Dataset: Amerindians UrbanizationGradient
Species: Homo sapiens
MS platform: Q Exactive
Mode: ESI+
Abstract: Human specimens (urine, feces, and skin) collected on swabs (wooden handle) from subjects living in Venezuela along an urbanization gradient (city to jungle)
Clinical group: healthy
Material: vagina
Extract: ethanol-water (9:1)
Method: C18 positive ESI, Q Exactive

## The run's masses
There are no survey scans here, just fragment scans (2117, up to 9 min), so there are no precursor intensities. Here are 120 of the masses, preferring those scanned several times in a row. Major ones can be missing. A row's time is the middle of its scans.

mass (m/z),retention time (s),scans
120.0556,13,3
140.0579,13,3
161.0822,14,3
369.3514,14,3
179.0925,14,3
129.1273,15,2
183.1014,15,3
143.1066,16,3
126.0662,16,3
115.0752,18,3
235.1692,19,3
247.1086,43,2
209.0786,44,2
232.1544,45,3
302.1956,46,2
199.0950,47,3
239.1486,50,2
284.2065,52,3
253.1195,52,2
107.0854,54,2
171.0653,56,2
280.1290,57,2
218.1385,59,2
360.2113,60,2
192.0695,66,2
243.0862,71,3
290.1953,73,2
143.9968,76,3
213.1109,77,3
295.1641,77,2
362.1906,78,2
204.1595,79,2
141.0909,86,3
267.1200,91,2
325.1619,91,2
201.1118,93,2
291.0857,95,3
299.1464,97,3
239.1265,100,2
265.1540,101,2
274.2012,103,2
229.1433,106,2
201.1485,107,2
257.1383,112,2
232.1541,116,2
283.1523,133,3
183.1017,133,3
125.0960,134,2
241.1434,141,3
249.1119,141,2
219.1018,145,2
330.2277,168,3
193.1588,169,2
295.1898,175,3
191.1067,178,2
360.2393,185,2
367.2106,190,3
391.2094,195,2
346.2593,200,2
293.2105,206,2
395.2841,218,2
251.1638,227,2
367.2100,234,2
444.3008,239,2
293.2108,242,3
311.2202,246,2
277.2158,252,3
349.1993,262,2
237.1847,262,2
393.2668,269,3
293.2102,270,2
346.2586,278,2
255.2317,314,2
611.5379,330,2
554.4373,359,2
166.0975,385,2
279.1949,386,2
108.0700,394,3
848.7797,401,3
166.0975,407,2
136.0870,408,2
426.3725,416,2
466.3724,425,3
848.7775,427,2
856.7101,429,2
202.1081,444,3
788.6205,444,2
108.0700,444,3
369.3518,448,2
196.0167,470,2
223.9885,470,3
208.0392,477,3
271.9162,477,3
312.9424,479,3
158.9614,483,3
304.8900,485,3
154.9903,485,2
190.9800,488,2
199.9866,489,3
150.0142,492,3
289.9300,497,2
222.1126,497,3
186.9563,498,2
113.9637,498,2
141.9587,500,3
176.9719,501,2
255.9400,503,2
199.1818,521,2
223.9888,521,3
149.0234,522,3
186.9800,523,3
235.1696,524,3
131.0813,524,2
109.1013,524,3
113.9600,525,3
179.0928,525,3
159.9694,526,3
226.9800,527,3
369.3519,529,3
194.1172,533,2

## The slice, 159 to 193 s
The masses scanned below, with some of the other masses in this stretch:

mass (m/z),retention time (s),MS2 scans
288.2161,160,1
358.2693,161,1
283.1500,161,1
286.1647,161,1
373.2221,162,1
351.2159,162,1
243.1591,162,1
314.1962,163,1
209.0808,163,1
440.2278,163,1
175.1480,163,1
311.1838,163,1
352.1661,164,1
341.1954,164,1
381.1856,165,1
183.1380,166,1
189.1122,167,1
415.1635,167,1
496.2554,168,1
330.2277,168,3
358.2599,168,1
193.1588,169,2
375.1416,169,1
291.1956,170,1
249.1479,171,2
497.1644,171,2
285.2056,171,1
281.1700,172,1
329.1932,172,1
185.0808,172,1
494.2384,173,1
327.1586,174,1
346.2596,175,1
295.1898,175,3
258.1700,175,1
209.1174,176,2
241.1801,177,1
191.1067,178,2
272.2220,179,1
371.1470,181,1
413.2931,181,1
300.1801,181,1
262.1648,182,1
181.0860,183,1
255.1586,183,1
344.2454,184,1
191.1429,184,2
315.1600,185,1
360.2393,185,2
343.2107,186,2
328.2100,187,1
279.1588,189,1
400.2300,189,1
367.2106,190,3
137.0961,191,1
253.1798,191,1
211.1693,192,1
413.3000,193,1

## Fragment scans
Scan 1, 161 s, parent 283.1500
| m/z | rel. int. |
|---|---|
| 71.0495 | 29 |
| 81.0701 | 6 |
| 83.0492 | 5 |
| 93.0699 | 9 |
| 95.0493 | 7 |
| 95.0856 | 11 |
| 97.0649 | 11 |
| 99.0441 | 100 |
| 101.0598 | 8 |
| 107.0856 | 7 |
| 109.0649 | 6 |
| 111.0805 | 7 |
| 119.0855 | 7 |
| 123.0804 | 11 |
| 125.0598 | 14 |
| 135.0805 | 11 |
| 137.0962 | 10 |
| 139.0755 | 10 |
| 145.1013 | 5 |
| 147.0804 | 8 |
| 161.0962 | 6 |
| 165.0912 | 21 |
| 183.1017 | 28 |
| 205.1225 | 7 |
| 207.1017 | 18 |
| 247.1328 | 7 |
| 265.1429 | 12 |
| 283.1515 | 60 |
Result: Candidate ion formulas, none certain: C10H23N2O7+, score 0.14. By mass alone: 145.1013 C11H13+, 119.0855 C9H11+, 107.0856 C8H11+, 97.0649 C6H9O+, 95.0856 C7H11+, 93.0699 C7H9+, 83.0492 C5H7O+, 81.0701 C6H9+, 71.0495 C4H7O+.

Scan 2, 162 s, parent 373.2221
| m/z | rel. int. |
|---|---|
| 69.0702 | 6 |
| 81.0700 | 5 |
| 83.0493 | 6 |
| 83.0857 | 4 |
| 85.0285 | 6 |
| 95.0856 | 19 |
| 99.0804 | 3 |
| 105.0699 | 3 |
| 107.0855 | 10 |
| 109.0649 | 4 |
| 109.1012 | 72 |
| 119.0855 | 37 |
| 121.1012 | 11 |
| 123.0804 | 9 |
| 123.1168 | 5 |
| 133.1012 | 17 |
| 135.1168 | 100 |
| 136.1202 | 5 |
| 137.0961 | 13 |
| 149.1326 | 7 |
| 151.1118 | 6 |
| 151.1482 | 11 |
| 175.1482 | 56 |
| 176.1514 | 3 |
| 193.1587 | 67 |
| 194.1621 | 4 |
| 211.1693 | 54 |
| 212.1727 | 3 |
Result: C19H33O7+; most likely C19H32O7 as [M+H]+. No structure assigned. Likely class: Fatty Acyls.
Candidates for C19H32O7 [M+H]+, with the chance of each: 0.12 CC1=CC(=O)CC(C)(C)C1CCC(C)OC1OC(CO)C(O)C(O)C1O; 0.88 none of these
Peak formulas, by exact mass: m/z 211.1693 C13H23O2+; m/z 193.1587 C13H21O+; m/z 175.1482 C13H19+; m/z 151.1482 C11H19+; m/z 151.1118 C10H15O+; m/z 149.1326 C11H17+; m/z 137.0961 C9H13O+; m/z 135.1168 C10H15+; m/z 123.1168 C9H15+; m/z 119.0855 C9H11+; m/z 109.1012 C8H13+; m/z 109.0649 C7H9O+; m/z 107.0855 C8H11+; m/z 95.0856 C7H11+; m/z 85.0285 C4H5O2+; m/z 83.0493 C5H7O+; m/z 81.0700 C6H9+; m/z 69.0702 C5H9+

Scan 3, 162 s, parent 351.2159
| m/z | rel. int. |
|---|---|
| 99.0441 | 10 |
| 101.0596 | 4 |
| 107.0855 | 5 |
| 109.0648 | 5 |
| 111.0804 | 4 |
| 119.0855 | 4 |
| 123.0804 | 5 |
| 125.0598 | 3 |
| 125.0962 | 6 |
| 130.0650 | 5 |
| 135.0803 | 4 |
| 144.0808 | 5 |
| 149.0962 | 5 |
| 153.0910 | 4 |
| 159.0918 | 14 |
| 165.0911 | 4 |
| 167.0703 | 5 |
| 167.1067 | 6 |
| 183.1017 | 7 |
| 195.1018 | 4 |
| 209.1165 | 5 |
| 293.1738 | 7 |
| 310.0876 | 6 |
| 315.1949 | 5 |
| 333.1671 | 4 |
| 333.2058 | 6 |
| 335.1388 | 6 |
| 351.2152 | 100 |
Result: Ion formula C20H31O5+; adduct and structure open. This scan alone may not settle the call.
Peak formulas, by exact mass: m/z 351.2152 precursor; m/z 333.2058 C20H29O4+ (loss of H2O); m/z 315.1949 C20H27O3+ (loss of 2 H2O); m/z 293.1738 C17H25O4+ (loss of C3H6O); m/z 209.1165 C12H17O3+; m/z 195.1018 C11H15O3+; m/z 183.1017 C10H15O3+; m/z 167.1067 C10H15O2+; m/z 167.0703 C9H11O3+; m/z 165.0911 C10H13O2+; m/z 153.0910 C9H13O2+; m/z 149.0962 C10H13O+; m/z 135.0803 C9H11O+; m/z 125.0598 C7H9O2+; m/z 119.0855 C9H11+; m/z 111.0804 C7H11O+; m/z 109.0648 C7H9O+; m/z 107.0855 C8H11+; m/z 101.0596 C5H9O2+; m/z 99.0441 C5H7O2+

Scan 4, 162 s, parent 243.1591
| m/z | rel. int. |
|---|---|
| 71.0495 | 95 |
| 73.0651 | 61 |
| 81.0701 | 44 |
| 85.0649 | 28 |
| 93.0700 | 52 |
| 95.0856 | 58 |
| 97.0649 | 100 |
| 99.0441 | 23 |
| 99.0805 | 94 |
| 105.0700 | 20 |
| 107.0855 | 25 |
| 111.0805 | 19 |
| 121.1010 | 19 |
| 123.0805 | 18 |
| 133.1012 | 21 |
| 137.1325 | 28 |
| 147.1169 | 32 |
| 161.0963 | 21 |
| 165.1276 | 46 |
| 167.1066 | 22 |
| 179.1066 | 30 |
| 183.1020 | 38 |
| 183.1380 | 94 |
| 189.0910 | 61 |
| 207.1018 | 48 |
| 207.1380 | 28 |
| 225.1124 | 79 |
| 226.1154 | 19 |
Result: C13H23O4+; most likely C13H22O4 as [M+H]+. No structure assigned.
Peak formulas, by exact mass: m/z 207.1380 C13H19O2+ (loss of 2 H2O); m/z 183.1380 C11H19O2+ (loss of C2H4O2); m/z 183.1020 C10H15O3+ (loss of C3H8O); m/z 179.1066 C11H15O2+; m/z 167.1066 C10H15O2+ (loss of C3H8O2); m/z 165.1276 C11H17O+ (loss of C2H6O3); m/z 161.0963 C11H13O+; m/z 147.1169 C11H15+; m/z 137.1325 C10H17+; m/z 111.0805 C7H11O+; m/z 107.0855 C8H11+; m/z 105.0700 C8H9+; m/z 99.0805 C6H11O+; m/z 99.0441 C5H7O2+; m/z 97.0649 C6H9O+; m/z 95.0856 C7H11+; m/z 93.0700 C7H9+; m/z 85.0649 C5H9O+; m/z 81.0701 C6H9+; m/z 73.0651 C4H9O+; m/z 71.0495 C4H7O+

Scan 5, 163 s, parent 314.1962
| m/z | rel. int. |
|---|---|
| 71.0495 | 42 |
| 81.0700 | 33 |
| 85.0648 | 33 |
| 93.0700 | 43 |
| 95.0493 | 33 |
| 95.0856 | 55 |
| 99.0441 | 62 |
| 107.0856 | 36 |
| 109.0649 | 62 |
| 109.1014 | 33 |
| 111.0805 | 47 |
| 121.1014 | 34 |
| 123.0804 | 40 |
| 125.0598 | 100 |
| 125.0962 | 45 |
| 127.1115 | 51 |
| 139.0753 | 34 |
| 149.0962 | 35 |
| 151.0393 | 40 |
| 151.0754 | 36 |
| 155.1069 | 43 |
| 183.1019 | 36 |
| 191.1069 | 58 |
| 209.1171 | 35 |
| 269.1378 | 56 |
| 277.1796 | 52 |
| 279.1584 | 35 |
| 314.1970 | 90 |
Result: C16H28NO5+; most likely C16H24O5 as [M+NH4]+. No structure assigned.
Peak formulas, by exact mass: m/z 314.1970 precursor; m/z 279.1584 C16H23O4+ (loss of H2O + NH3); m/z 269.1378 C14H21O5+ (loss of C2H7N); m/z 209.1171 C12H17O3+; m/z 183.1019 C10H15O3+; m/z 155.1069 C9H15O2+; m/z 151.0754 C9H11O2+; m/z 151.0393 C8H7O3+; m/z 149.0962 C10H13O+; m/z 139.0753 C8H11O2+; m/z 127.1115 C8H15O+; m/z 125.0598 C7H9O2+; m/z 111.0805 C7H11O+; m/z 109.1014 C8H13+; m/z 109.0649 C7H9O+; m/z 107.0856 C8H11+; m/z 99.0441 C5H7O2+; m/z 95.0856 C7H11+; m/z 95.0493 C6H7O+; m/z 93.0700 C7H9+; m/z 85.0648 C5H9O+; m/z 81.0700 C6H9+; m/z 71.0495 C4H7O+

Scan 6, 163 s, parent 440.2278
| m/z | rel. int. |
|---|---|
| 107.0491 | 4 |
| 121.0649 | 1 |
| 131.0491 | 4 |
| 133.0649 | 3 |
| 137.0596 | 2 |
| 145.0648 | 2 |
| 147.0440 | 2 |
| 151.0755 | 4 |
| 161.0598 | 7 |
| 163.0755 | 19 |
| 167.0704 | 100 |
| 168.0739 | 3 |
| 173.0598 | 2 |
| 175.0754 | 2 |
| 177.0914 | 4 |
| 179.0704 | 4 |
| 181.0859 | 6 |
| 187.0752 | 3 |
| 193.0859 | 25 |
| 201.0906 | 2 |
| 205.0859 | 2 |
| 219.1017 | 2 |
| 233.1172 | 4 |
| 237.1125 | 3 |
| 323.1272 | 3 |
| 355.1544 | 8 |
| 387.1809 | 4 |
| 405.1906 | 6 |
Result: [M+NH4]+ of C22H30O8; best candidate, uncertain: 5,5'-Dimethoxysecoisolariciresinol, COc1cc(CC(CO)C(CO)Cc2cc(OC)c(O)c(OC)c2)cc(OC)c1O. Likely class: Dibenzylbutane lignans.
Candidates for C22H30O8 [M+NH4]+, with the chance of each: 0.54 5,5'-Dimethoxysecoisolariciresinol, COc1cc(CC(CO)C(CO)Cc2cc(OC)c(O)c(OC)c2)cc(OC)c1O; 0.46 none of these
Peak formulas, by exact mass: m/z 405.1906 C22H29O7+ (loss of H2O + NH3); m/z 355.1544 C21H23O5+; m/z 193.0859 C11H13O3+; m/z 181.0859 C10H13O3+; m/z 179.0704 C10H11O3+; m/z 167.0704 C9H11O3+; m/z 163.0755 C10H11O2+; m/z 161.0598 C10H9O2+; m/z 151.0755 C9H11O2+

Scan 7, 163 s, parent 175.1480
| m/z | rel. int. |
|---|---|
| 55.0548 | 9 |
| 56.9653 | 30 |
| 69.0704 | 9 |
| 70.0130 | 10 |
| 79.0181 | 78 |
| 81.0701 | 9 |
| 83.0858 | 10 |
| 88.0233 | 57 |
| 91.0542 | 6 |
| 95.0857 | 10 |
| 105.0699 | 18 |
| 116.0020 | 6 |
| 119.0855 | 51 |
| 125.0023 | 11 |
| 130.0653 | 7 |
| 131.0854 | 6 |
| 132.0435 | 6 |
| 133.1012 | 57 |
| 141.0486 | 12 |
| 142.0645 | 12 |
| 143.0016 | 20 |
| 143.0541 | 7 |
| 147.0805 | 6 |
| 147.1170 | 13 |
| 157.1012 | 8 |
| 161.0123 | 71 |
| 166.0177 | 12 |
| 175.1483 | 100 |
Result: Ion formula C13H19+; adduct and structure open. Much of the strong signal is not assigned to this ion.

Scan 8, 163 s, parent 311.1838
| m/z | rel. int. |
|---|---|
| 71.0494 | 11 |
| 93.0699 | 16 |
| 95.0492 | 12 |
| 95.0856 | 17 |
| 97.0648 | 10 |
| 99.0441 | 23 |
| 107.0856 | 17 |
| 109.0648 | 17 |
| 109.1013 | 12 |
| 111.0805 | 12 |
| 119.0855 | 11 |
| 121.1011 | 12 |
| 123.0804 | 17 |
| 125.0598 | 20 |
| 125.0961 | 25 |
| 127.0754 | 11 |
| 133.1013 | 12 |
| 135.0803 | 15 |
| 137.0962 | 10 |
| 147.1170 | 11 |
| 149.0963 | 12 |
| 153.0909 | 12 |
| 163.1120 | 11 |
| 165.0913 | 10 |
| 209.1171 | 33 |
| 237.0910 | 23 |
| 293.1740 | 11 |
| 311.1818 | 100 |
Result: Losses from the precursor: H2O to 293.1740. By mass alone: 163.1120 C11H15O+, 149.0963 C10H13O+, 147.1170 C11H15+, 137.0962 C9H13O+, 119.0855 C9H11+, 109.1013 C8H13+, 107.0856 C8H11+, 95.0856 C7H11+, 93.0699 C7H9+, 71.0494 C4H7O+.

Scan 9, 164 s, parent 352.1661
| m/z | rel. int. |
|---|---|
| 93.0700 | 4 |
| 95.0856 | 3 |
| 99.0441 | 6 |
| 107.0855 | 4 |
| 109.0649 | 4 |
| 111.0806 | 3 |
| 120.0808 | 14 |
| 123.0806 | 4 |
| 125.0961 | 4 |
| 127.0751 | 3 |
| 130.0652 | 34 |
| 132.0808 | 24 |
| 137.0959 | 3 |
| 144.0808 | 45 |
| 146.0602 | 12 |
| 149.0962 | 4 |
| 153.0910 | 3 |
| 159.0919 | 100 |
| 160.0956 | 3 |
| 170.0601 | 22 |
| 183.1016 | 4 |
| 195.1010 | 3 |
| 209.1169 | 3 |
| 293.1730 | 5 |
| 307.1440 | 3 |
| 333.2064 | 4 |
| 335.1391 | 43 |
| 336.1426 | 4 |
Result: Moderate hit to Trp-Phe, NC(Cc1c[nH]c2ccccc12)C(=O)NC(Cc1ccccc1)C(=O)O; C20H21N3O3 as [M+H]+. The formula is firmer than the structure. Belongs to Organic acids and derivatives > Carboxylic acids and derivatives.
Peak formulas, by exact mass: m/z 335.1391 C20H19N2O3+ (loss of NH3); m/z 307.1440 C19H19N2O2+ (loss of CH3NO); m/z 170.0601 C11H8NO+; m/z 159.0919 C10H11N2+; m/z 146.0602 C9H8NO+; m/z 144.0808 C10H10N+; m/z 132.0808 C9H10N+; m/z 130.0652 C9H8N+; m/z 120.0808 C8H10N+

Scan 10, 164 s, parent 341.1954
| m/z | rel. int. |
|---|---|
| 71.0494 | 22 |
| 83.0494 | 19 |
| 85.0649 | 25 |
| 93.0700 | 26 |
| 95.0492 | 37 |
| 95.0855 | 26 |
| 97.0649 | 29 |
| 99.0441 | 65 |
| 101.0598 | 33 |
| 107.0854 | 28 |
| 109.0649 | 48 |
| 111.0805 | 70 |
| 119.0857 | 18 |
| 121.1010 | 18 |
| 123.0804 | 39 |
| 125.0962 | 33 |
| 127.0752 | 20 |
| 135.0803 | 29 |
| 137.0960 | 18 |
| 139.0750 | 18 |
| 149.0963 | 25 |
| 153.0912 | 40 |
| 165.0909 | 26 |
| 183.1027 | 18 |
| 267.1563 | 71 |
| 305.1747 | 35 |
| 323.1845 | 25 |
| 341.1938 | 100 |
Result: Tentative composition C18H29O6+. This scan alone may not settle the call.
Peak formulas, by exact mass: m/z 341.1938 precursor; m/z 323.1845 C18H27O5+ (loss of H2O); m/z 305.1747 C18H25O4+ (loss of 2 H2O); m/z 183.1027 C10H15O3+; m/z 165.0909 C10H13O2+; m/z 153.0912 C9H13O2+; m/z 149.0963 C10H13O+; m/z 139.0750 C8H11O2+; m/z 137.0960 C9H13O+; m/z 135.0803 C9H11O+; m/z 127.0752 C7H11O2+; m/z 119.0857 C9H11+; m/z 111.0805 C7H11O+; m/z 109.0649 C7H9O+; m/z 107.0854 C8H11+; m/z 101.0598 C5H9O2+; m/z 99.0441 C5H7O2+; m/z 97.0649 C6H9O+; m/z 95.0855 C7H11+; m/z 95.0492 C6H7O+; m/z 93.0700 C7H9+; m/z 85.0649 C5H9O+; m/z 83.0494 C5H7O+; m/z 71.0494 C4H7O+

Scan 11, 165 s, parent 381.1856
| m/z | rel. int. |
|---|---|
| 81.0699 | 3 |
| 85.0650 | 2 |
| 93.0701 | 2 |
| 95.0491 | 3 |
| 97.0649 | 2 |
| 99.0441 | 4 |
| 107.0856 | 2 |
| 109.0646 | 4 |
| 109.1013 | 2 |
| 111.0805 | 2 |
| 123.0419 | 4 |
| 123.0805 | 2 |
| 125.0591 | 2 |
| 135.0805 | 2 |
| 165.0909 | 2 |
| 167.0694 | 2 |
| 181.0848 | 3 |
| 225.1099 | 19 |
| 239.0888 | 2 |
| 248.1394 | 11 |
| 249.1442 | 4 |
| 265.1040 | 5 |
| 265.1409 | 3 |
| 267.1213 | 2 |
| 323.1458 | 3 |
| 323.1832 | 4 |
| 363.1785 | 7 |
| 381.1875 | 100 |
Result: By mass alone: 109.1013 C8H13+, 107.0856 C8H11+, 97.0649 C6H9O+, 93.0701 C7H9+, 85.0650 C5H9O+, 81.0699 C6H9+.

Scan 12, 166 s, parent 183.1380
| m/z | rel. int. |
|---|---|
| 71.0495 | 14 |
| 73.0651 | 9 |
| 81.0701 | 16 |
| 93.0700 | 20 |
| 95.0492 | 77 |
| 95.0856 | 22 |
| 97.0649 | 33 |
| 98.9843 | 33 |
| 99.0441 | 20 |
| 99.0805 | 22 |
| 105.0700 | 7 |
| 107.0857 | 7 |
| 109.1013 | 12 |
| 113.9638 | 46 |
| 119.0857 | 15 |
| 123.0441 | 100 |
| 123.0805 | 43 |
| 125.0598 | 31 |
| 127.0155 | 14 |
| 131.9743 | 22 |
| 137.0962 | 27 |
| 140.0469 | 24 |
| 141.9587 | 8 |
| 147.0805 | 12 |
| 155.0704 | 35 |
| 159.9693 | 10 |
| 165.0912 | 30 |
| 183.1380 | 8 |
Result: C11H19O2+; most likely C11H18O2 as [M+H]+. No structure assigned.
Peak formulas, by exact mass: m/z 183.1380 precursor; m/z 137.0962 C9H13O+ (loss of C2H6O); m/z 125.0598 C7H9O2+ (loss of C4H10); m/z 119.0857 C9H11+; m/z 109.1013 C8H13+ (loss of C3H6O2); m/z 107.0857 C8H11+ (loss of C3H8O2); m/z 105.0700 C8H9+; m/z 99.0805 C6H11O+ (loss of C5H8O); m/z 99.0441 C5H7O2+ (loss of C6H12); m/z 97.0649 C6H9O+ (loss of C5H10O); m/z 95.0856 C7H11+ (loss of C4H8O2); m/z 95.0492 C6H7O+ (loss of C5H12O); m/z 93.0700 C7H9+ (loss of C4H10O2); m/z 81.0701 C6H9+; m/z 73.0651 C4H9O+; m/z 71.0495 C4H7O+

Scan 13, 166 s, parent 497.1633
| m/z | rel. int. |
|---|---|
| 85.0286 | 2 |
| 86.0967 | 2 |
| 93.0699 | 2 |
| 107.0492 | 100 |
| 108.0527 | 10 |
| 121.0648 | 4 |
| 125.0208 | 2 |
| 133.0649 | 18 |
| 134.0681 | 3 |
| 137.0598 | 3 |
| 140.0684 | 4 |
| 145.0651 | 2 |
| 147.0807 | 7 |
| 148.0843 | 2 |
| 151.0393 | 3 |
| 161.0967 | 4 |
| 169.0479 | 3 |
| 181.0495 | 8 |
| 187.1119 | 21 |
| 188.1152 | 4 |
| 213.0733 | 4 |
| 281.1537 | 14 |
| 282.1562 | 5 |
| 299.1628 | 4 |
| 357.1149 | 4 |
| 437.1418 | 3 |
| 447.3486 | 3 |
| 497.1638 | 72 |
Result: C21H30NaO12+; most likely C21H30O12 as [M+Na]+. No structure assigned.
Peak formulas, by exact mass: m/z 497.1638 precursor; m/z 357.1149 C14H22NaO9+; m/z 281.1537 C19H21O2+; m/z 213.0733 C8H14NaO5+; m/z 187.1119 C13H15O+; m/z 181.0495 C9H9O4+; m/z 147.0807 C10H11O+; m/z 133.0649 C9H9O+; m/z 121.0648 C8H9O+; m/z 107.0492 C7H7O+

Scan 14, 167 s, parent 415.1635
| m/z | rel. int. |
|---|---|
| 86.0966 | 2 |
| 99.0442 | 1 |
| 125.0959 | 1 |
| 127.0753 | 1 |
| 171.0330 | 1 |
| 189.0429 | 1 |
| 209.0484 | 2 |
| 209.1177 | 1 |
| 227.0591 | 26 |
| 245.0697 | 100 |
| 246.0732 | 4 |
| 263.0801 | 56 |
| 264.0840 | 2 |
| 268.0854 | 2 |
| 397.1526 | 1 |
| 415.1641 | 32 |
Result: Candidate ion formulas, none certain: C17H27N4O6S+, score 0.11.

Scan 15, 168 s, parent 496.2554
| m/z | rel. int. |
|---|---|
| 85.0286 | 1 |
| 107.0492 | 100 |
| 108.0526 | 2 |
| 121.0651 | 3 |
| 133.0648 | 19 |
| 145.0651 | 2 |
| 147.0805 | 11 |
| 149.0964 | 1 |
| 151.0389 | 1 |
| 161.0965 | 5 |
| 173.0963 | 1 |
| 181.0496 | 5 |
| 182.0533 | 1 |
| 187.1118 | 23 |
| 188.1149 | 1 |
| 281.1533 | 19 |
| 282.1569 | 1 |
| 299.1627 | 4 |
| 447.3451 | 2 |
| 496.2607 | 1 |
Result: [M+NH4]+ of C25H34O9; a weak lead is OCC1OC(OC(CCc2ccc(O)cc2)CC(O)CCc2ccc(O)cc2)C(O)C(O)C1O or something close to it.
Peak formulas, by exact mass: m/z 187.1118 C13H15O+; m/z 181.0496 C9H9O4+; m/z 161.0965 C11H13O+; m/z 147.0805 C10H11O+; m/z 133.0648 C9H9O+; m/z 107.0492 C7H7O+

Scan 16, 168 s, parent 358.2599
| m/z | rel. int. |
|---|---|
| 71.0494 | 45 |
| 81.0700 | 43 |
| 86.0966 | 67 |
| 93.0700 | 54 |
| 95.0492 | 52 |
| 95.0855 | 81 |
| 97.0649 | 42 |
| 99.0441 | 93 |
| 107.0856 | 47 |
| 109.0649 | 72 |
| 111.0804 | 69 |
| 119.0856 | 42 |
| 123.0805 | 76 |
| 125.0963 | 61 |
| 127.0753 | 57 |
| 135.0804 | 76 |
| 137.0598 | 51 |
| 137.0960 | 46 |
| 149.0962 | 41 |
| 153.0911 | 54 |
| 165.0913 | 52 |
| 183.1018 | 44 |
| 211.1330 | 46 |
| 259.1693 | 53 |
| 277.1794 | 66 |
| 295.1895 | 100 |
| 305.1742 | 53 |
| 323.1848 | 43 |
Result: Tentative composition C19H36NO5+. This scan alone may not settle the call.
Peak formulas, by exact mass: m/z 295.1895 C17H27O4+; m/z 277.1794 C17H25O3+; m/z 259.1693 C17H23O2+; m/z 211.1330 C12H19O3+; m/z 183.1018 C10H15O3+; m/z 165.0913 C10H13O2+; m/z 153.0911 C9H13O2+; m/z 149.0962 C10H13O+; m/z 137.0960 C9H13O+; m/z 137.0598 C8H9O2+; m/z 135.0804 C9H11O+; m/z 127.0753 C7H11O2+; m/z 119.0856 C9H11+; m/z 111.0804 C7H11O+; m/z 109.0649 C7H9O+; m/z 107.0856 C8H11+; m/z 99.0441 C5H7O2+; m/z 97.0649 C6H9O+; m/z 95.0855 C7H11+; m/z 95.0492 C6H7O+; m/z 93.0700 C7H9+; m/z 81.0700 C6H9+; m/z 71.0494 C4H7O+

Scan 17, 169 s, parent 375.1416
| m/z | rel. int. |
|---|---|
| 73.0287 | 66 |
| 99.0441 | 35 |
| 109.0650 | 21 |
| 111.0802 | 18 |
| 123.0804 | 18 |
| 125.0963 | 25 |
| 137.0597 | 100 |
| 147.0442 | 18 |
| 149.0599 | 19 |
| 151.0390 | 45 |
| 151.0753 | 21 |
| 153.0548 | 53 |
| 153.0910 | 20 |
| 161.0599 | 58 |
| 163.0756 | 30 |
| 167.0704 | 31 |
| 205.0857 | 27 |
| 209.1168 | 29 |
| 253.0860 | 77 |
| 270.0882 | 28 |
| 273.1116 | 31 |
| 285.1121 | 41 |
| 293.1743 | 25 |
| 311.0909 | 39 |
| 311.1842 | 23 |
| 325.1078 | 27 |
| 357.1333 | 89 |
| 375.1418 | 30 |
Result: Tentative composition C20H23O7+. This scan alone may not settle the call.
Candidates for C20H22O7 [M+H]+, with the chance of each: 0.26 COc1cc(C2Oc3c(OC)cc(C(=O)CCO)cc3C2CO)ccc1O; 0.74 none of these
Peak formulas, by exact mass: m/z 375.1418 precursor; m/z 357.1333 C20H21O6+ (loss of H2O); m/z 325.1078 C19H17O5+; m/z 311.0909 C18H15O5+; m/z 285.1121 C17H17O4+ (loss of C3H6O3); m/z 273.1116 C16H17O4+; m/z 270.0882 C16H14O4+•; m/z 253.0860 C16H13O3+; m/z 209.1168 C12H17O3+; m/z 205.0857 C12H13O3+; m/z 167.0704 C9H11O3+; m/z 163.0756 C10H11O2+; m/z 161.0599 C10H9O2+; m/z 153.0910 C9H13O2+; m/z 153.0548 C8H9O3+; m/z 151.0753 C9H11O2+; m/z 151.0390 C8H7O3+; m/z 149.0599 C9H9O2+; m/z 147.0442 C9H7O2+; m/z 137.0597 C8H9O2+; m/z 111.0802 C7H11O+; m/z 109.0650 C7H9O+; m/z 99.0441 C5H7O2+; m/z 73.0287 C3H5O2+

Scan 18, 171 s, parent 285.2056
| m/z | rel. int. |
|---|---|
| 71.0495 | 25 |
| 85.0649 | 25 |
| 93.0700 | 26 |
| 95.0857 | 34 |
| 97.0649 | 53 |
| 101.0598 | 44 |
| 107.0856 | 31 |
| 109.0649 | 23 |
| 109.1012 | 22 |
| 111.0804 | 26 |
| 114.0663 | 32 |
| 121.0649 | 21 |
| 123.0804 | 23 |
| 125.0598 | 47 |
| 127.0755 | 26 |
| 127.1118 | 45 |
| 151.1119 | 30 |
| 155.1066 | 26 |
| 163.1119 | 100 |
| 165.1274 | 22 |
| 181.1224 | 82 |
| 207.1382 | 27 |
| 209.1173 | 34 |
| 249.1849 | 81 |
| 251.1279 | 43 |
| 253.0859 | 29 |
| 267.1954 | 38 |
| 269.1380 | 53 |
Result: Ion formula C16H29O4+; adduct and structure open.
Peak formulas, by exact mass: m/z 267.1954 C16H27O3+ (loss of H2O); m/z 249.1849 C16H25O2+ (loss of 2 H2O); m/z 207.1382 C13H19O2+; m/z 181.1224 C11H17O2+; m/z 165.1274 C11H17O+; m/z 155.1066 C9H15O2+; m/z 151.1119 C10H15O+; m/z 127.1118 C8H15O+; m/z 127.0755 C7H11O2+; m/z 125.0598 C7H9O2+; m/z 121.0649 C8H9O+; m/z 111.0804 C7H11O+; m/z 109.1012 C8H13+; m/z 109.0649 C7H9O+; m/z 107.0856 C8H11+; m/z 101.0598 C5H9O2+; m/z 97.0649 C6H9O+; m/z 95.0857 C7H11+; m/z 93.0700 C7H9+; m/z 85.0649 C5H9O+; m/z 71.0495 C4H7O+

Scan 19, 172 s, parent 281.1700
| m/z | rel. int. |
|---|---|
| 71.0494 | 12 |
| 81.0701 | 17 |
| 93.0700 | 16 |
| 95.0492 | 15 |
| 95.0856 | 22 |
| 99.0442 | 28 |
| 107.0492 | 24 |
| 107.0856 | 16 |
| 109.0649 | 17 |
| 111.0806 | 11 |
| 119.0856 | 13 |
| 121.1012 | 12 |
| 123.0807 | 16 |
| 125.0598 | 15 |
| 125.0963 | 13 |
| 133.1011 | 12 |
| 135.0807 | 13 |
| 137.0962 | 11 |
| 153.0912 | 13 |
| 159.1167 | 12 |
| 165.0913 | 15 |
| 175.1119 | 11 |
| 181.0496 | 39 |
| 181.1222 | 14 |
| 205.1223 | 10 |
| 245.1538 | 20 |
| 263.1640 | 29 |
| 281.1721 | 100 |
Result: By mass alone: 159.1167 C12H15+, 137.0962 C9H13O+, 135.0807 C9H11O+, 119.0856 C9H11+, 111.0806 C7H11O+, 109.0649 C7H9O+, 107.0856 C8H11+, 95.0856 C7H11+, 93.0700 C7H9+, 81.0701 C6H9+, 71.0494 C4H7O+.

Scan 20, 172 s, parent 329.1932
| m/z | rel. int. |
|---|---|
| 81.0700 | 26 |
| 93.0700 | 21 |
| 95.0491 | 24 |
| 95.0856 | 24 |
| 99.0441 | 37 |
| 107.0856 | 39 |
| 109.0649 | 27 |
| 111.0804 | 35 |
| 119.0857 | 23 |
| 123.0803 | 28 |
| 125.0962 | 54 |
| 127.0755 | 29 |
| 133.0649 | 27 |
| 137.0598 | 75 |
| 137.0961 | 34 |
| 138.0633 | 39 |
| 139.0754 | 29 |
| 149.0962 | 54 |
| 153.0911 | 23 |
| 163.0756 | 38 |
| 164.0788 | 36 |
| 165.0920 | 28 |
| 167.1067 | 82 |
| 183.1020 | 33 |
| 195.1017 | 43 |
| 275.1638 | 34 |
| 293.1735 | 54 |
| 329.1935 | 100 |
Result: Losses from the precursor: 2 H2O to 293.1735. By mass alone: 127.0755 C7H11O2+, 119.0857 C9H11+, 107.0856 C8H11+, 95.0856 C7H11+, 93.0700 C7H9+, 81.0700 C6H9+.

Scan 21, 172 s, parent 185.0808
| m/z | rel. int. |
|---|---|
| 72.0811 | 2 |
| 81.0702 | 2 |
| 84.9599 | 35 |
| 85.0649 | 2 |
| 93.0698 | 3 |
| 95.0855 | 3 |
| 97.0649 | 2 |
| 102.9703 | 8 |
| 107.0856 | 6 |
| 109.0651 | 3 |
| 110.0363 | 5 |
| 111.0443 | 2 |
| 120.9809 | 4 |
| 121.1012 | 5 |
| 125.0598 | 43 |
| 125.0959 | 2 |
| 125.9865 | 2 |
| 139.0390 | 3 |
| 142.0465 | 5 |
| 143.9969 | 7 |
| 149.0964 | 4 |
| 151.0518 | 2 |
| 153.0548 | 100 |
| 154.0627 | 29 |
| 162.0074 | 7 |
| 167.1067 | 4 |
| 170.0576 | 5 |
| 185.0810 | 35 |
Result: [M+H]+ of C9H12O4; probably 3,4,5-Trimethoxyphenol, COc1cc(O)cc(OC)c1OC or a near isomer. Likely class: Phenols.
Candidates for C9H12O4 [M+H]+, with the chance of each: 0.50 3,4,5-Trimethoxyphenol, COc1cc(O)cc(OC)c1OC; 0.06 2,3,5-trimethoxyphenol, COc1cc(O)c(OC)c(OC)c1; 0.06 2,4,5-trimethoxyphenol, COc1cc(OC)c(OC)cc1O; 0.05 2,4,6-Trimethoxyphenol, COc1cc(OC)c(O)c(OC)c1; 0.33 none of these
Peak formulas, by exact mass: m/z 185.0810 precursor; m/z 154.0627 C8H10O3+•; m/z 153.0548 C8H9O3+ (loss of CH4O); m/z 125.0598 C7H9O2+ (loss of C2H4O2); m/z 107.0856 C8H11+ (loss of CH2O4)

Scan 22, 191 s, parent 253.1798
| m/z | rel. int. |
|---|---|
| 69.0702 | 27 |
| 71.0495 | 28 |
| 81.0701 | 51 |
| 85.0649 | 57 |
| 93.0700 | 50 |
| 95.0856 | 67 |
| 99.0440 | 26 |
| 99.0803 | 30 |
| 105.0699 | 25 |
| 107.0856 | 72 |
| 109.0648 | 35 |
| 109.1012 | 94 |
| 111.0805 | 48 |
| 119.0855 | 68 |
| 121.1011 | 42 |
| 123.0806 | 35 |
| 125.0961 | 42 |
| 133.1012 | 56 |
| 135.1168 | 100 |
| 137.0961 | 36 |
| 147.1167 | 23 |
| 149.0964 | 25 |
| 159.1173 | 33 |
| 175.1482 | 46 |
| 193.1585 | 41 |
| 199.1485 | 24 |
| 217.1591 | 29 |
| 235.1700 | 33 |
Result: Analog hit: 5-hydroxyculmorin | CC1(C)C(O)CCC2(C)C3C(O)CC2(C)C(O)C31 | [M+H-H2O]+ | delta +15.9949 | +O. That gives C15H25O3+. Treat the relationship as a lead only.
Peak formulas, by exact mass: m/z 235.1700 C15H23O2+ (loss of H2O); m/z 217.1591 C15H21O+ (loss of 2 H2O); m/z 193.1585 C13H21O+ (loss of C2H4O2); m/z 175.1482 C13H19+ (loss of C2H6O3); m/z 159.1173 C12H15+; m/z 149.0964 C10H13O+; m/z 147.1167 C11H15+; m/z 137.0961 C9H13O+; m/z 135.1168 C10H15+; m/z 119.0855 C9H11+; m/z 111.0805 C7H11O+; m/z 109.1012 C8H13+; m/z 109.0648 C7H9O+; m/z 107.0856 C8H11+; m/z 105.0699 C8H9+; m/z 99.0803 C6H11O+; m/z 95.0856 C7H11+; m/z 93.0700 C7H9+; m/z 85.0649 C5H9O+; m/z 81.0701 C6H9+; m/z 69.0702 C5H9+

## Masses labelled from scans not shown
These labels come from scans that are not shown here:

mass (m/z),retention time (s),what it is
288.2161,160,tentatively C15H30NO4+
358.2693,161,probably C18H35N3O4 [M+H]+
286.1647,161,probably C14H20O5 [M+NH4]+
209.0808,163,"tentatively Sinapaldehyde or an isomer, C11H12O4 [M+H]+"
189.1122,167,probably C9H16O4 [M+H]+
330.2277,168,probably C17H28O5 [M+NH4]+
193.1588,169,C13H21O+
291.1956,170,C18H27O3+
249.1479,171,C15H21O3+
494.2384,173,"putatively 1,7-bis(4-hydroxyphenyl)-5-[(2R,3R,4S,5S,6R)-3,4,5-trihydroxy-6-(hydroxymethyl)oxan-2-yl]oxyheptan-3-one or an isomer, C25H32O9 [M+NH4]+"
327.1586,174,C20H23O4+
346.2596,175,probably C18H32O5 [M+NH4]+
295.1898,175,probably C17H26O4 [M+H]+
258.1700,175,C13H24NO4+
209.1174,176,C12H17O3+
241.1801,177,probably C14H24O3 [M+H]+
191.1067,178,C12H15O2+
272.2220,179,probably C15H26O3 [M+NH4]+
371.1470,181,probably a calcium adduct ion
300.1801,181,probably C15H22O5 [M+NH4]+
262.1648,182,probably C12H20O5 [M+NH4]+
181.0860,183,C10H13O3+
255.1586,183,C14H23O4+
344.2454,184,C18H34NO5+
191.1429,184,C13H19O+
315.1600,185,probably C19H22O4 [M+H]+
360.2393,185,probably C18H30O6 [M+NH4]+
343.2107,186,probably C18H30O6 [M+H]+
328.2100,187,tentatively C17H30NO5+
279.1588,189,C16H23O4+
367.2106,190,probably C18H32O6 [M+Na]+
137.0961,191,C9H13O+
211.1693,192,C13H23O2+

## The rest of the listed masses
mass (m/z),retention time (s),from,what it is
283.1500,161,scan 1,no label
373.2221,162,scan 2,probably C19H32O7 [M+H]+
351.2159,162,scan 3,probably C20H31O5+
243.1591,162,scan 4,probably C13H22O4 [M+H]+
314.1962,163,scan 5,probably C16H24O5 [M+NH4]+
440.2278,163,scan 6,"tentatively 5,5'-Dimethoxysecoisolariciresinol, C22H30O8 [M+NH4]+"
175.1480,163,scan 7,probably C13H19+ (the spectrum may be mixed)
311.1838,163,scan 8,no label
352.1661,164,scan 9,"tentatively Trp-Phe or an isomer, C20H21N3O3 [M+H]+"
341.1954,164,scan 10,tentatively C18H29O6+
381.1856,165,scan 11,no label
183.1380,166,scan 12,probably C11H18O2 [M+H]+
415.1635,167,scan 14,no label
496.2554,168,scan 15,"tentatively OCC1OC(OC(CCc2ccc(O)cc2)CC(O)CCc2ccc(O)cc2)C(O)C(O)C1O or an isomer, C25H34O9 [M+NH4]+"
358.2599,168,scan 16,tentatively C19H36NO5+
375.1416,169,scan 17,tentatively C20H23O7+
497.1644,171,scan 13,probably C21H30O12 [M+Na]+
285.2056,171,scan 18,C16H29O4+
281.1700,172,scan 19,no label
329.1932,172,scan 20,no label
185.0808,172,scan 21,"likely 3,4,5-Trimethoxyphenol or an isomer, C9H12O4 [M+H]+"
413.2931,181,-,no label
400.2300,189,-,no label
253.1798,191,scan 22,C15H25O3+
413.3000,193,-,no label